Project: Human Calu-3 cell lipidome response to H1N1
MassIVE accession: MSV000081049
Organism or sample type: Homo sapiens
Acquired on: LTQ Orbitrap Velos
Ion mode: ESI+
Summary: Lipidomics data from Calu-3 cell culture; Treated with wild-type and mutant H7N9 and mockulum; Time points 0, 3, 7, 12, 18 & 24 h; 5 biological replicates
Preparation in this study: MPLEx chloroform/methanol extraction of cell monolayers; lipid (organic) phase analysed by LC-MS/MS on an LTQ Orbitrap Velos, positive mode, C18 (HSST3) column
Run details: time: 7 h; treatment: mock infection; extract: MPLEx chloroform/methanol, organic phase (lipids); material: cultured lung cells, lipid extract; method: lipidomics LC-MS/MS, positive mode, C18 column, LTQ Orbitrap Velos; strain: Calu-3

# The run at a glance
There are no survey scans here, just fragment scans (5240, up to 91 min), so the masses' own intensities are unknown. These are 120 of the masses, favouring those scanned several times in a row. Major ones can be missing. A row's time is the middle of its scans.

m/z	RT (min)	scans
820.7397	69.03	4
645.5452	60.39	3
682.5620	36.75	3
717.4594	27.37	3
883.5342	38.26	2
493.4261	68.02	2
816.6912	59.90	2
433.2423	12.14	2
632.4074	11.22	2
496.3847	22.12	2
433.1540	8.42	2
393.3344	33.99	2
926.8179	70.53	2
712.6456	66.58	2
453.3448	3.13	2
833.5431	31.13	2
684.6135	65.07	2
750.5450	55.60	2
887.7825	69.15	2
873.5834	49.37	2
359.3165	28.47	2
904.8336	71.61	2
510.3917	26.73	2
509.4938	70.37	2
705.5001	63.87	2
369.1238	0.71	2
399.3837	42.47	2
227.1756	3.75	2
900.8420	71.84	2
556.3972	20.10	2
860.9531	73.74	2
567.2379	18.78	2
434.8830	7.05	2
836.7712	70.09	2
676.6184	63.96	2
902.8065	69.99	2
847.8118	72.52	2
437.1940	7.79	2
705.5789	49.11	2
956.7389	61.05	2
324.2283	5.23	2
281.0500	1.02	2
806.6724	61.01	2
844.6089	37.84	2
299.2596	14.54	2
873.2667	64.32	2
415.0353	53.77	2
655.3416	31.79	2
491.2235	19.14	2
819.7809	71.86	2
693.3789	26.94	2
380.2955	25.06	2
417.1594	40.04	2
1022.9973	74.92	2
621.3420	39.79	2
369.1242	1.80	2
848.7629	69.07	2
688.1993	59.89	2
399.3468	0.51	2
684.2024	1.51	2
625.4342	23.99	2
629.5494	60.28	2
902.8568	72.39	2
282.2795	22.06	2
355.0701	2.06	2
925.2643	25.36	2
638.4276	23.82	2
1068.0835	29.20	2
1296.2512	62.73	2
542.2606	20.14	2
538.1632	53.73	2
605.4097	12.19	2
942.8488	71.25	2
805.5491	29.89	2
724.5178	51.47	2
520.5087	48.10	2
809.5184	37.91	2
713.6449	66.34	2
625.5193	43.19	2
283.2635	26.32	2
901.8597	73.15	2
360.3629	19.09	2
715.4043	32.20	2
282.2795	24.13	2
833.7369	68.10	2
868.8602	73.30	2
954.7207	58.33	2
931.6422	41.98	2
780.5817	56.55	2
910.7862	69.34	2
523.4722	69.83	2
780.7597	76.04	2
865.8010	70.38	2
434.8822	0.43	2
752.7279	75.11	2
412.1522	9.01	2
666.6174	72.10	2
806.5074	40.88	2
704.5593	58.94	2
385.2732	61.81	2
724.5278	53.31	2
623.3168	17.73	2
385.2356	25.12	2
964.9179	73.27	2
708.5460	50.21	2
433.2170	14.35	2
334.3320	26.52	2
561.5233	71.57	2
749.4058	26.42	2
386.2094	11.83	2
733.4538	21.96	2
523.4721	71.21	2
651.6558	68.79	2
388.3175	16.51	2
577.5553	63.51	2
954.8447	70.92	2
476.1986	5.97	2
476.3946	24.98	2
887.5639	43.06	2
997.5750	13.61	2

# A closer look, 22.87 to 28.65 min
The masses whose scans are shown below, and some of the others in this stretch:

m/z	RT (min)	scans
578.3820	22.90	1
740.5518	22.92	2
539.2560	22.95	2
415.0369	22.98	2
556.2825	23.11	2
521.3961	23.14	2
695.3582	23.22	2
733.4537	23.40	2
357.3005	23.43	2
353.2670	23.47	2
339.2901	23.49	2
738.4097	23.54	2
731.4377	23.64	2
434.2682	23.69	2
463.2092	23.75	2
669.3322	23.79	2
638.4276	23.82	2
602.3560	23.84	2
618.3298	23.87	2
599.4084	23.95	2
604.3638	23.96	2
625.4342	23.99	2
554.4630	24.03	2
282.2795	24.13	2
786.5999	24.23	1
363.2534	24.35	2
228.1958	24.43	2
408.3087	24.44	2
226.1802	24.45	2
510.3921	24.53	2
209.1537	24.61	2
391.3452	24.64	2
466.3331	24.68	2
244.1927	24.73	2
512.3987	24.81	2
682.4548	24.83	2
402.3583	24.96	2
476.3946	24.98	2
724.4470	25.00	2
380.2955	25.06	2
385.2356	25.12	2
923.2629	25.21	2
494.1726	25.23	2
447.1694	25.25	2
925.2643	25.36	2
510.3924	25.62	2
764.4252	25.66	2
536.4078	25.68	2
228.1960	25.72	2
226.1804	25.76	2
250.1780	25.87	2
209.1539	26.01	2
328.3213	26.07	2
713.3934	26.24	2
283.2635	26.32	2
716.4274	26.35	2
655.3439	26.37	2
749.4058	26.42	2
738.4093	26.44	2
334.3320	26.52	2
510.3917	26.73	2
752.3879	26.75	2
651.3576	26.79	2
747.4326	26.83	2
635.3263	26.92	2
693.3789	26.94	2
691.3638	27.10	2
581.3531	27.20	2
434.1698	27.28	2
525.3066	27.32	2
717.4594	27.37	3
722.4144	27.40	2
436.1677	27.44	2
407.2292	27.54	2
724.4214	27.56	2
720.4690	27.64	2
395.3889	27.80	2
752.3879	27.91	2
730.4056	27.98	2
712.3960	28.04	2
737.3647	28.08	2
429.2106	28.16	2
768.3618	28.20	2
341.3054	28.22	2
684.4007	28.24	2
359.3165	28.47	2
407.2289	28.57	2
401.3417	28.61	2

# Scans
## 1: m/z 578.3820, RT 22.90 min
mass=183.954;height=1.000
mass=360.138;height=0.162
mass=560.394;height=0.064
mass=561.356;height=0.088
Ion formula probably C29H57NO8P+. This scan alone may not settle the call.

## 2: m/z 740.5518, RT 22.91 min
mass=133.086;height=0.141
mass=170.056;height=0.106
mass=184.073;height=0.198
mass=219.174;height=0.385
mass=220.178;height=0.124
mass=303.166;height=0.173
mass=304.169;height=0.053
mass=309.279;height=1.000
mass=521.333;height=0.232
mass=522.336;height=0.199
C38H78NO12+; most likely C38H74O12 as [M+NH4]+. No structure assigned. Confidence 0.83. Likely class: Fatty Acyls.
Fragment ions: 309.279: C20H37O2+; 219.174: C15H23O+; 133.086: C6H13O3+
Possible structures for C38H74O12 [M+NH4]+ (probability): 0.19 CCCCCCCCC=CCCCCCCCC(=O)OCCOCCOCCOCCOCCOCCOCCOCCOCCOCCO (in silico); 0.81 other

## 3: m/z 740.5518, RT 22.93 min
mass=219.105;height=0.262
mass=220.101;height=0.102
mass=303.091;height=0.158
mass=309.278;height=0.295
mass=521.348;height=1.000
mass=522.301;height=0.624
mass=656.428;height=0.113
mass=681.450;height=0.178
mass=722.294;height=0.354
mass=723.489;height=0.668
The ion is C38H78NO12+. This scan alone may not settle the call. Some main peaks are unassigned, so the spectrum may be mixed.

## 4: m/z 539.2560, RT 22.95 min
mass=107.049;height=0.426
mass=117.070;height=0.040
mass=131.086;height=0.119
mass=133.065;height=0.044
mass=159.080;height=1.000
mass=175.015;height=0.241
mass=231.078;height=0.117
Candidate ion formulas, none certain: C31H40O6P+ 0.49. By mass alone: 131.086 C10H11+, 107.049 C7H7O+.

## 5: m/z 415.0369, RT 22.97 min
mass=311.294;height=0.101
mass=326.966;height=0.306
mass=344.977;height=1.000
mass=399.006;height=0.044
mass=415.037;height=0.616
Likely inorganic or metal-containing ion. Confidence 0.80.

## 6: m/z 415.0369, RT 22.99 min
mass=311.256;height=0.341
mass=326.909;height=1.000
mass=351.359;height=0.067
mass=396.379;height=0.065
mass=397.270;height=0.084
Likely inorganic or metal-containing ion. This scan alone may not settle the call. Confidence 0.78.

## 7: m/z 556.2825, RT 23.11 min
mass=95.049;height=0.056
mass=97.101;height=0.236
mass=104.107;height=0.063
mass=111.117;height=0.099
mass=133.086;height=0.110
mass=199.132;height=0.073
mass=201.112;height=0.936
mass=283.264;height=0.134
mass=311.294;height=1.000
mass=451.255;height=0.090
By mass alone: 133.086 C6H13O3+, 111.117 C8H15+, 104.107 C5H14NO+, 97.101 C7H13+.

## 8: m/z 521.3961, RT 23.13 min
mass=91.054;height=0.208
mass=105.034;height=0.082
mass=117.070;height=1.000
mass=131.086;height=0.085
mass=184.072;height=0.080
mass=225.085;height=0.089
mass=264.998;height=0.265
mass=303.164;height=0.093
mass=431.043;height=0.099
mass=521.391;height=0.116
By mass alone: 131.086 C10H11+, 117.070 C9H9+, 91.054 C7H7+.

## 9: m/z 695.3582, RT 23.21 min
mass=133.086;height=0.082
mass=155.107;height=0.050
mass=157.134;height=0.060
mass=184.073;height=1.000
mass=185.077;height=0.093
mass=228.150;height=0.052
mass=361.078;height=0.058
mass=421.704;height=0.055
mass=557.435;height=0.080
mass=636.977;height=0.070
Ion formula probably C35H57N2O8P2+. This ion alone may not settle the call. Confidence 0.58.
Fragment ions: 184.073: C5H15NO4P+; 157.134: C8H17N2O+; 155.107: C9H15O2+

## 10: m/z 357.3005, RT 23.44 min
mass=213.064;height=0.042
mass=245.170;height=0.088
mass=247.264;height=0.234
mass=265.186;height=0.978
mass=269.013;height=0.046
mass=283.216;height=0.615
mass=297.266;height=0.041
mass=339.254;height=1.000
The ion is C21H41O4+. This scan alone may not settle the call. Some main peaks are unassigned, so the spectrum may be mixed.

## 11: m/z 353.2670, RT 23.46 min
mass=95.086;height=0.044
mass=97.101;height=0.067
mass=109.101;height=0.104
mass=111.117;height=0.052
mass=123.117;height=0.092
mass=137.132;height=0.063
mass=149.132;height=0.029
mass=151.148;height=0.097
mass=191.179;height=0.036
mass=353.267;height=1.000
By mass alone: 151.148 C11H19+, 149.132 C11H17+, 137.132 C10H17+, 123.117 C9H15+, 111.117 C8H15+, 109.101 C8H13+, 97.101 C7H13+, 95.086 C7H11+.

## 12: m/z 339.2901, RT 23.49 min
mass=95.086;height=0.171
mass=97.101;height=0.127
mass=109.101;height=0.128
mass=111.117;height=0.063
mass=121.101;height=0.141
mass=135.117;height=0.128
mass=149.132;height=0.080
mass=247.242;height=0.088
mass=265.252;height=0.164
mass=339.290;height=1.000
The ion is C21H39O3+. Confidence 1.00.
Fragment ions: 339.290: precursor; 265.252: C18H33O+ (loss of C3H6O2); 247.242: C18H31+ (loss of C3H8O3); 149.132: C11H17+; 135.117: C10H15+; 121.101: C9H13+; 111.117: C8H15+; 109.101: C8H13+; 97.101: C7H13+; 95.086: C7H11+

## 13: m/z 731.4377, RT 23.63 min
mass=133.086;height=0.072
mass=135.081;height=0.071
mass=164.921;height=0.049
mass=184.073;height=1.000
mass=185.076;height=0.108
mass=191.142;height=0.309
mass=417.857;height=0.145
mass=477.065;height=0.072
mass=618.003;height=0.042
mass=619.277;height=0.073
By mass alone: 135.081 C9H11O+, 133.086 C6H13O3+.

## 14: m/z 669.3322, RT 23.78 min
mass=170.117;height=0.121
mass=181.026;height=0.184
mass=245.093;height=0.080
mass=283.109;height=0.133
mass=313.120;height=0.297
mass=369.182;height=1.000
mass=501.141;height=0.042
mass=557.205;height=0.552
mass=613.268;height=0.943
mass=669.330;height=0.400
Candidate ion formulas, none certain: C41H46N2NaO5+ 0.13. Neutral losses: C4H8 to 613.268. By mass alone: 170.117 C9H16NO2+.

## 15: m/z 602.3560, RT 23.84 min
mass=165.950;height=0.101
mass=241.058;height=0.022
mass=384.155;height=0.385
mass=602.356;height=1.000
Likely Cn1c(=O)n(Cc2cc(C(C)(C)C)c(O)c(C(C)(C)C)c2)c(=O)n(Cc2cc(C(C)(C)C)c(O)c(C(C)(C)C)c2)c1=O (C34H49N3O5, [M+Na]+). Confidence 0.73. Likely class: Benzene and substituted derivatives. This scan alone may not settle the call.
Fragment ions: 602.356: precursor; 241.058: C11H10N2NaO3+
Possible structures for C34H49N3O5 [M+Na]+ (probability): 0.73 Cn1c(=O)n(Cc2cc(C(C)(C)C)c(O)c(C(C)(C)C)c2)c(=O)n(Cc2cc(C(C)(C)C)c(O)c(C(C)(C)C)c2)c1=O; 0.27 other

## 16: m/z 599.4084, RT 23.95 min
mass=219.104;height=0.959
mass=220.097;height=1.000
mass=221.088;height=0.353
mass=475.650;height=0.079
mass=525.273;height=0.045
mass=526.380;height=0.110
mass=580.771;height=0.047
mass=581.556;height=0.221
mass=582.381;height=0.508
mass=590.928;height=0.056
Candidate ion formulas, none certain: C32H59N2O6S+ 0.08. Neutral losses: NH3 to 582.381.

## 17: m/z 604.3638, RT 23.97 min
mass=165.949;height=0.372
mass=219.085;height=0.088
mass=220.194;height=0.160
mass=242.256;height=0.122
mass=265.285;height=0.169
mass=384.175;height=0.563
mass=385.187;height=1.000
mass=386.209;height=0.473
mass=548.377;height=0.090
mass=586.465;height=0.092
Ion formula probably C34H49N3NaO5+. The selected precursor is its M+2 isotope peak. Confidence 0.66.

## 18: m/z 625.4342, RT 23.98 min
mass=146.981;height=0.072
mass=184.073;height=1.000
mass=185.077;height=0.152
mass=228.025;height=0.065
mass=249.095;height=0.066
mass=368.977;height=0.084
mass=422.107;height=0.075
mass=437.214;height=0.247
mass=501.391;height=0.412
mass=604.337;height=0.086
Probably SM 29:5;O2, C34H61N2O6P, as [M+H]+. Confidence 0.71.
Fragment ions: 184.073: C5H15NO4P+

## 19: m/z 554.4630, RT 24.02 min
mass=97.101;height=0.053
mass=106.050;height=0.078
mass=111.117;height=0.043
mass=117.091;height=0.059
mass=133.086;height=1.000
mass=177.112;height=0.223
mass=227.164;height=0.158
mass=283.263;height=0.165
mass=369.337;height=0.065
Ion formula probably C29H64NO8+. Confidence 0.61.
Fragment ions: 283.263: C18H35O2+; 227.164: C13H23O3+; 117.091: C6H13O2+; 111.117: C8H15+; 97.101: C7H13+

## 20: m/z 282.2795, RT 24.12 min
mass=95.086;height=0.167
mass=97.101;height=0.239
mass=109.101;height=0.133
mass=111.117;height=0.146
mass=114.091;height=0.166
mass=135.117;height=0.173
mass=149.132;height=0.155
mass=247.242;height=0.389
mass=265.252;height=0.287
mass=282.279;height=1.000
Lipid FA 18:1 amide (C18H35NO, [M+H]+), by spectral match. Double-bond position and branching are not determined. Compound class: fatty acid amide.
Fragment ions: 282.279: precursor; 265.252: C18H33O+ (loss of NH3); 247.242: C18H31+ (loss of H2O + NH3); 149.132: C11H17+; 135.117: C10H15+; 114.091: C6H12NO+; 111.117: C8H15+; 109.101: C8H13+; 97.101: C7H13+; 95.086: C7H11+

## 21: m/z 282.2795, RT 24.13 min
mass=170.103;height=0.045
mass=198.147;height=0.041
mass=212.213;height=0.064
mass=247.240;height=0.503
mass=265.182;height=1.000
Ion formula probably C18H36NO+. Some main peaks are unassigned, so the spectrum may be mixed.

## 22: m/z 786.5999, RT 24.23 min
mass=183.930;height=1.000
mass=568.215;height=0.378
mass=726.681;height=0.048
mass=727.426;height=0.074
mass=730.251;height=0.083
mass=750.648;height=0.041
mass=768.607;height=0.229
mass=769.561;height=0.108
Ion formula probably C44H85NO8P+. This scan alone may not settle the call. Some main peaks are unassigned, so the spectrum may be mixed.

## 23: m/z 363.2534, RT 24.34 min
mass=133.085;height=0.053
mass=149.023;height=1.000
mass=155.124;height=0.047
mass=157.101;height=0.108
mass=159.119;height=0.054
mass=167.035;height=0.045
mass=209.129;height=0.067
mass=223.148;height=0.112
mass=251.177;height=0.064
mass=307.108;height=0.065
[M+H]+ of C22H34O4; a weak lead is Diheptyl phthalate, CCCCCCCOC(=O)c1ccccc1C(=O)OCCCCCCC or something close to it. Confidence 0.57. Likely class: Benzene and substituted derivatives.
Fragment ions: 167.035: C8H7O4+; 157.101: C12H13+; 149.023: C8H5O3+
Possible structures for C22H34O4 [M+H]+ (probability): 0.17 Diheptyl phthalate, CCCCCCCOC(=O)c1ccccc1C(=O)OCCCCCCC; 0.10 Diisoheptyl phthalate, CC(C)CCCCOC(=O)c1ccccc1C(=O)OCCCCC(C)C; 0.73 other

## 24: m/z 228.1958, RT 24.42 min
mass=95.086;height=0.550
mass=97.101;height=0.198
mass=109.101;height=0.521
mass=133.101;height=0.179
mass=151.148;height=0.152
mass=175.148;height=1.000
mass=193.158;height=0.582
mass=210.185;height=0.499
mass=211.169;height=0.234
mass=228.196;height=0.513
The ion is C13H26NO2+. Confidence 1.00. Likely class: Fatty Acyls.
Fragment ions: 228.196: precursor; 211.169: C13H23O2+ (loss of NH3); 210.185: C13H24NO+ (loss of H2O); 193.158: C13H21O+ (loss of H2O + NH3); 175.148: C13H19+ (loss of 2 H2O + NH3); 151.148: C11H19+ (loss of C2H7NO2); 133.101: C10H13+; 109.101: C8H13+; 97.101: C7H13+; 95.086: C7H11+

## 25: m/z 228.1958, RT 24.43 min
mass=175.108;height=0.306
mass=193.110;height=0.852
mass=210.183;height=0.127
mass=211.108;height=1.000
Ion formula probably C13H26NO2+. This scan alone may not settle the call. Some main peaks are unassigned, so the spectrum may be mixed.

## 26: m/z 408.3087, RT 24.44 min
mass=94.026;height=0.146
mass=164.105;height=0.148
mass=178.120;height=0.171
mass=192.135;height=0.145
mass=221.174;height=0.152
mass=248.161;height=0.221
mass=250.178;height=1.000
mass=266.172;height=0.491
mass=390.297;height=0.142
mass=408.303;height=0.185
Ion formula probably C22H43NNaO4+. This scan alone may not settle the call. Confidence 0.80.
Fragment ions: 390.297: C22H41NNaO3+ (loss of H2O); 266.172: C13H25NNaO3+; 250.178: C13H25NNaO2+; 248.161: C13H23NNaO2+; 221.174: C11H25O4+; 192.135: C10H19NNaO+; 178.120: C9H17NNaO+; 164.105: C8H15NNaO+; 94.026: C3H5NNaO+

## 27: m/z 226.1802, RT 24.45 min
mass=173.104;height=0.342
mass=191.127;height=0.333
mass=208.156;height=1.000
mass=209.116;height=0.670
The ion is C13H24NO2+. This scan alone may not settle the call. Some main peaks are unassigned, so the spectrum may be mixed.

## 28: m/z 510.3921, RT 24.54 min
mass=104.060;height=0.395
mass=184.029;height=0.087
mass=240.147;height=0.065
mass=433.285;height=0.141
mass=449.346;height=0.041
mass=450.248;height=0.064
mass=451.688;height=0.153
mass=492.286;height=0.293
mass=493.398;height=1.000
Ion formula probably C26H57NO6P+.

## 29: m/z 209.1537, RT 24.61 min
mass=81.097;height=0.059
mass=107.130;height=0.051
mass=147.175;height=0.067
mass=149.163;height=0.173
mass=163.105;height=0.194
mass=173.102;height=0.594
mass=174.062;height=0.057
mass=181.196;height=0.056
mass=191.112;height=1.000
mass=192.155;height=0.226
The ion is C13H21O2+. This scan alone may not settle the call. Some main peaks are unassigned, so the spectrum may be mixed.

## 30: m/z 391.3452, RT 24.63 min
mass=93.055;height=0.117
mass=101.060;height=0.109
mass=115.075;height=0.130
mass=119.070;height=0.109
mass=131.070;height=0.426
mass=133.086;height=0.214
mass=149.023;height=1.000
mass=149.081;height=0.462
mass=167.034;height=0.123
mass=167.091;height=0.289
By mass alone: 133.086 C6H13O3+, 131.070 C6H11O3+, 119.070 C5H11O3+, 115.075 C6H11O2+, 101.060 C5H9O2+, 93.055 C3H9O3+.

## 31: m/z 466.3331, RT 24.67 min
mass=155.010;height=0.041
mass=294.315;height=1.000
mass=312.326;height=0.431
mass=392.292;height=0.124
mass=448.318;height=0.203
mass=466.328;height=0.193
Candidate ion formulas, none certain: C30H44NO3+ 0.12.

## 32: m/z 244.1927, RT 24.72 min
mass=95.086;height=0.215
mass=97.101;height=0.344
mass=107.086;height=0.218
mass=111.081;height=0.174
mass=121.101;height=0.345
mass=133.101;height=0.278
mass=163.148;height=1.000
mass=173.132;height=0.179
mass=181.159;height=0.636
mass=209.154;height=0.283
By mass alone: 173.132 C13H17+, 111.081 C7H11O+, 97.101 C7H13+, 95.086 C7H11+.

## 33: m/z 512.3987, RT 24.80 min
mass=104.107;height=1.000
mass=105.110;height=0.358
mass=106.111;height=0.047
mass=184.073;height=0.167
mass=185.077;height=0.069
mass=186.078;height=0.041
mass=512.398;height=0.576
Ion formula probably C26H57NO6P+. The selected precursor is its M+2 isotope peak. Confidence 0.76.

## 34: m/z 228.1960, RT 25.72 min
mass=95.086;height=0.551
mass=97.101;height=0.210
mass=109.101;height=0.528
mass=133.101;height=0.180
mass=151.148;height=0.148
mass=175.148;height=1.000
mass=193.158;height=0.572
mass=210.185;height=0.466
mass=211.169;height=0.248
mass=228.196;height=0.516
The ion is C13H26NO2+. Confidence 1.00. Likely class: Fatty Acyls.
Fragment ions: 228.196: precursor; 211.169: C13H23O2+ (loss of NH3); 210.185: C13H24NO+ (loss of H2O); 193.158: C13H21O+ (loss of H2O + NH3); 175.148: C13H19+ (loss of 2 H2O + NH3); 151.148: C11H19+ (loss of C2H7NO2); 133.101: C10H13+; 109.101: C8H13+; 97.101: C7H13+; 95.086: C7H11+

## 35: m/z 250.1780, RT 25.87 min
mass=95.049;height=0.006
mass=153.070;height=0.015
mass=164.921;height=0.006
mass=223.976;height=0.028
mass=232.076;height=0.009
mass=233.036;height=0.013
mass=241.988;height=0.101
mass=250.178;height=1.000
The ion is C13H25NNaO2+. This ion alone may not settle the call.

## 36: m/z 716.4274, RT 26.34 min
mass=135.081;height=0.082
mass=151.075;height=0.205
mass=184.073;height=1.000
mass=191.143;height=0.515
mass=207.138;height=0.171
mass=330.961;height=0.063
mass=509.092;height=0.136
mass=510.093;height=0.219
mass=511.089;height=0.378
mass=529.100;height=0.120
Lipid: PC 32:9 (C40H62NO8P, [M+H]+). Sum composition; the individual chains are not resolved.
Fragment ions: 207.138: C13H19O2+; 191.143: C13H19O+; 184.073: C5H15NO4P+; 151.075: C9H11O2+; 135.081: C9H11O+

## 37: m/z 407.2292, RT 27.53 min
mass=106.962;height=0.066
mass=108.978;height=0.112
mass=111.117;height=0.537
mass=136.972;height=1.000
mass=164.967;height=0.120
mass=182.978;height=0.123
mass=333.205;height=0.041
C20H39O4S2+; most likely C20H38O4S2 as [M+H]+. No structure assigned. Confidence 0.97.
Fragment ions: 182.978: C4H7O4S2+; 164.967: C4H5O3S2+; 136.972: C3H5O2S2+; 111.117: C8H15+; 108.978: C2H5OS2+; 106.962: C2H3OS2+
Possible structures for C20H38O4S2 [M+H]+ (probability): 0.14 CCCCC(CC)COC(=O)CSSCC(=O)OCC(CC)CCCC; 0.12 CC(C)CCCCCOC(=O)CSSCC(=O)OCCCCCC(C)C; 0.06 octyl 2-[(2-octoxy-2-oxoethyl)disulfanyl]acetate, CCCCCCCCOC(=O)CSSCC(=O)OCCCCCCCC; 0.68 other

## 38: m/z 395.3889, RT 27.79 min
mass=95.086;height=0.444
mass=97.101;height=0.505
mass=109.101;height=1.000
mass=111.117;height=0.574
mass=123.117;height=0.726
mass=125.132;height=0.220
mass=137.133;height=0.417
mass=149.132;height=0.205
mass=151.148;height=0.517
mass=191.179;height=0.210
C26H51O2+; most likely C26H50O2 as [M+H]+. No structure assigned. Confidence 0.80.
Fragment ions: 191.179: C14H23+; 151.148: C11H19+; 149.132: C11H17+; 137.133: C10H17+; 125.132: C9H17+; 123.117: C9H15+; 111.117: C8H15+; 109.101: C8H13+; 97.101: C7H13+; 95.086: C7H11+

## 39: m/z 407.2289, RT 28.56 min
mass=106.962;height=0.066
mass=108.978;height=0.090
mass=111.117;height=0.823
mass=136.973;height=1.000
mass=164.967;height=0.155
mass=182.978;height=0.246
C20H39O4S2+; most likely C20H38O4S2 as [M+H]+. No structure assigned. Confidence 0.97.
Fragment ions: 182.978: C4H7O4S2+; 164.967: C4H5O3S2+; 136.973: C3H5O2S2+; 111.117: C8H15+; 108.978: C2H5OS2+; 106.962: C2H3OS2+
Possible structures for C20H38O4S2 [M+H]+ (probability): 0.14 CCCCC(CC)COC(=O)CSSCC(=O)OCC(CC)CCCC; 0.12 CC(C)CCCCCOC(=O)CSSCC(=O)OCCCCCC(C)C; 0.06 octyl 2-[(2-octoxy-2-oxoethyl)disulfanyl]acetate, CCCCCCCCOC(=O)CSSCC(=O)OCCCCCCCC; 0.68 other

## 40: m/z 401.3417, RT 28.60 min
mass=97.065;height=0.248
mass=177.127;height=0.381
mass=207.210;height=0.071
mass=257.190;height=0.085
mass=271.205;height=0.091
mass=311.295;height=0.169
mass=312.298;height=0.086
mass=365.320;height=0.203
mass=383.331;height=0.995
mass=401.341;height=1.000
C27H44O2, [M+H]+: 7-alpha-hydroxy-4-cholesten-3-one or an isomer (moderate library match). C(C)(C)CCCC(C)C1CCC2C3C(O)CC4=CC(=O)CCC4(C)C3CCC12C Alternative with the same formula: 7alpha-Hydroxy-4-cholesten-3-one (CC(C)CCCC(C)C1CCC2C3C(O)C=C4CC(=O)CCC4(C)C3CCC12C). Compound class: Lipids and lipid-like molecules > Steroids and steroid derivatives.
Fragment ions: 401.341: precursor; 383.331: C27H43O+ (loss of H2O); 365.320: C27H41+ (loss of 2 H2O); 271.205: C19H27O+; 257.190: C18H25O+; 207.210: C15H27+; 177.127: C12H17O+; 97.065: C6H9O+

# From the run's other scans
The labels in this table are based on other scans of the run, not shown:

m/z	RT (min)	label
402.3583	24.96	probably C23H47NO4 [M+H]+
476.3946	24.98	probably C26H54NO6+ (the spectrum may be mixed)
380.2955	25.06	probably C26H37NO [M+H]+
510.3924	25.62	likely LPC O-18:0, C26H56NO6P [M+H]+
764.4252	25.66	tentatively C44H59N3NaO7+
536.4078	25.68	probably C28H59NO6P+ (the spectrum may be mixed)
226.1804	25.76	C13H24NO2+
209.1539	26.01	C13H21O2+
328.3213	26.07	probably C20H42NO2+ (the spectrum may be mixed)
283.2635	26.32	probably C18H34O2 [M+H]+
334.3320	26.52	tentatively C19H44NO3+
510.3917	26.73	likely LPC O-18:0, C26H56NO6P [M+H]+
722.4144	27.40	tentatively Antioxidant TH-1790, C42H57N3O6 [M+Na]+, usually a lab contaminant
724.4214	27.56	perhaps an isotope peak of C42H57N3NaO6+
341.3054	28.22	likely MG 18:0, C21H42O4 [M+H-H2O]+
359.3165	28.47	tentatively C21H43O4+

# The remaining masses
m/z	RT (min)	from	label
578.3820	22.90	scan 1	tentatively C29H57NO8P+
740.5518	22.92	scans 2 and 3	probably C38H74O12 [M+NH4]+
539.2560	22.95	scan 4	unknown
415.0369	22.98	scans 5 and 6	probably an inorganic or metal-containing ion
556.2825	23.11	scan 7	unknown
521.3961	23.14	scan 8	unknown
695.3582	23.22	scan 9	tentatively C35H57N2O8P2+
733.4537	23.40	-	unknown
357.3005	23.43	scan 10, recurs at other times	probably C21H41O4+ (the spectrum may be mixed) (perhaps background, or a peak's tail)
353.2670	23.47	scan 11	unknown
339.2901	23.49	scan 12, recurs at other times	C21H39O3+ (perhaps background, or a peak's tail)
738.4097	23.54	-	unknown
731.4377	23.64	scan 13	unknown
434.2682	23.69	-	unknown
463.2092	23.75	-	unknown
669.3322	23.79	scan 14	unknown
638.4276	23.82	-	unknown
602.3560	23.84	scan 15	likely Cn1c(=O)n(Cc2cc(C(C)(C)C)c(O)c(C(C)(C)C)c2)c(=O)n(Cc2cc(C(C)(C)C)c(O)c(C(C)(C)C)c2)c1=O, C34H49N3O5 [M+Na]+, usually a lab contaminant
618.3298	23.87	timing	probably [M+K]+ of the molecule that gives 602.3560 (C34H49N3O5), usually a lab contaminant
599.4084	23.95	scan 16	unknown
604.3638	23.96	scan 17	perhaps an isotope peak of C34H49N3NaO5+
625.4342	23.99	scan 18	likely SM 29:5;O2, C34H61N2O6P [M+H]+
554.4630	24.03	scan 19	tentatively C29H64NO8+
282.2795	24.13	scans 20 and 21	putatively FA 18:1 amide, C18H35NO [M+H]+, usually a lab contaminant
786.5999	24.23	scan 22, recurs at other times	tentatively C44H85NO8P+ (the spectrum may be mixed) (perhaps background, or a peak's tail)
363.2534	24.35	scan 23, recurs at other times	tentatively Diheptyl phthalate or an isomer, C22H34O4 [M+H]+, usually a lab contaminant (perhaps background, or a peak's tail)
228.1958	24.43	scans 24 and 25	C13H26NO2+
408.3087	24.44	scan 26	tentatively C22H43NNaO4+
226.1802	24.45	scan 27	probably C13H24NO2+ (the spectrum may be mixed)
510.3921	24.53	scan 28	tentatively C26H57NO6P+
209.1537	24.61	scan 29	probably C13H21O2+ (the spectrum may be mixed)
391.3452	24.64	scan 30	unknown
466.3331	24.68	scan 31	unknown
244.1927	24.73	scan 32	unknown
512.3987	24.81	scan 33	perhaps an isotope peak of C26H57NO6P+
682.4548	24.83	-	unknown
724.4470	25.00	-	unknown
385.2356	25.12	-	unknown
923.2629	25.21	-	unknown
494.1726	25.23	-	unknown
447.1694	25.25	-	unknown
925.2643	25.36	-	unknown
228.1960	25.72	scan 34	C13H26NO2+
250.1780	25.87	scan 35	probably C13H25NNaO2+
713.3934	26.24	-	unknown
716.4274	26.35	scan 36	PC 32:9, C40H62NO8P [M+H]+
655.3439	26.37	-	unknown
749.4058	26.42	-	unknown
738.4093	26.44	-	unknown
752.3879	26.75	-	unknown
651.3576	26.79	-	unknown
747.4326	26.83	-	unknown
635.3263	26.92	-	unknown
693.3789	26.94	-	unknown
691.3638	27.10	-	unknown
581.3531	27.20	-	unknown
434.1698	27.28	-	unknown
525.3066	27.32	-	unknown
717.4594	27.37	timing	probably [M+NH4]+ of the molecule that gives 722.4144 (tentatively Antioxidant TH-1790), usually a lab contaminant
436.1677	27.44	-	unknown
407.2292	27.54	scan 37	probably C20H38O4S2 [M+H]+
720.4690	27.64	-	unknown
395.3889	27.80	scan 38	probably C26H50O2 [M+H]+
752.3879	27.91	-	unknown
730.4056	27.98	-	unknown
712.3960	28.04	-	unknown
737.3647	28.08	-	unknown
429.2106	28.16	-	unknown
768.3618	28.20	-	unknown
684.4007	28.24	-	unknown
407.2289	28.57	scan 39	probably C20H38O4S2 [M+H]+
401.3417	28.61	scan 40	tentatively 7-alpha-hydroxy-4-cholesten-3-one or an isomer, C27H44O2 [M+H]+

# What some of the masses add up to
- At 23.84 min, 2 masses probably come from one molecule, likely Cn1c(=O)n(Cc2cc(C(C)(C)C)c(O)c(C(C)(C)C)c2)c(=O)n(Cc2cc(C(C)(C)C)c(O)c(C(C)(C)C)c2)c1=O (C34H49N3O5), usually a lab contaminant: 602.3560 [M+Na]+ and 618.3298 [M+K]+.
- At 27.40 min, 2 masses probably come from one molecule, tentatively Antioxidant TH-1790 (C42H57N3O6), usually a lab contaminant: 722.4144 [M+Na]+ and 717.4594 [M+NH4]+.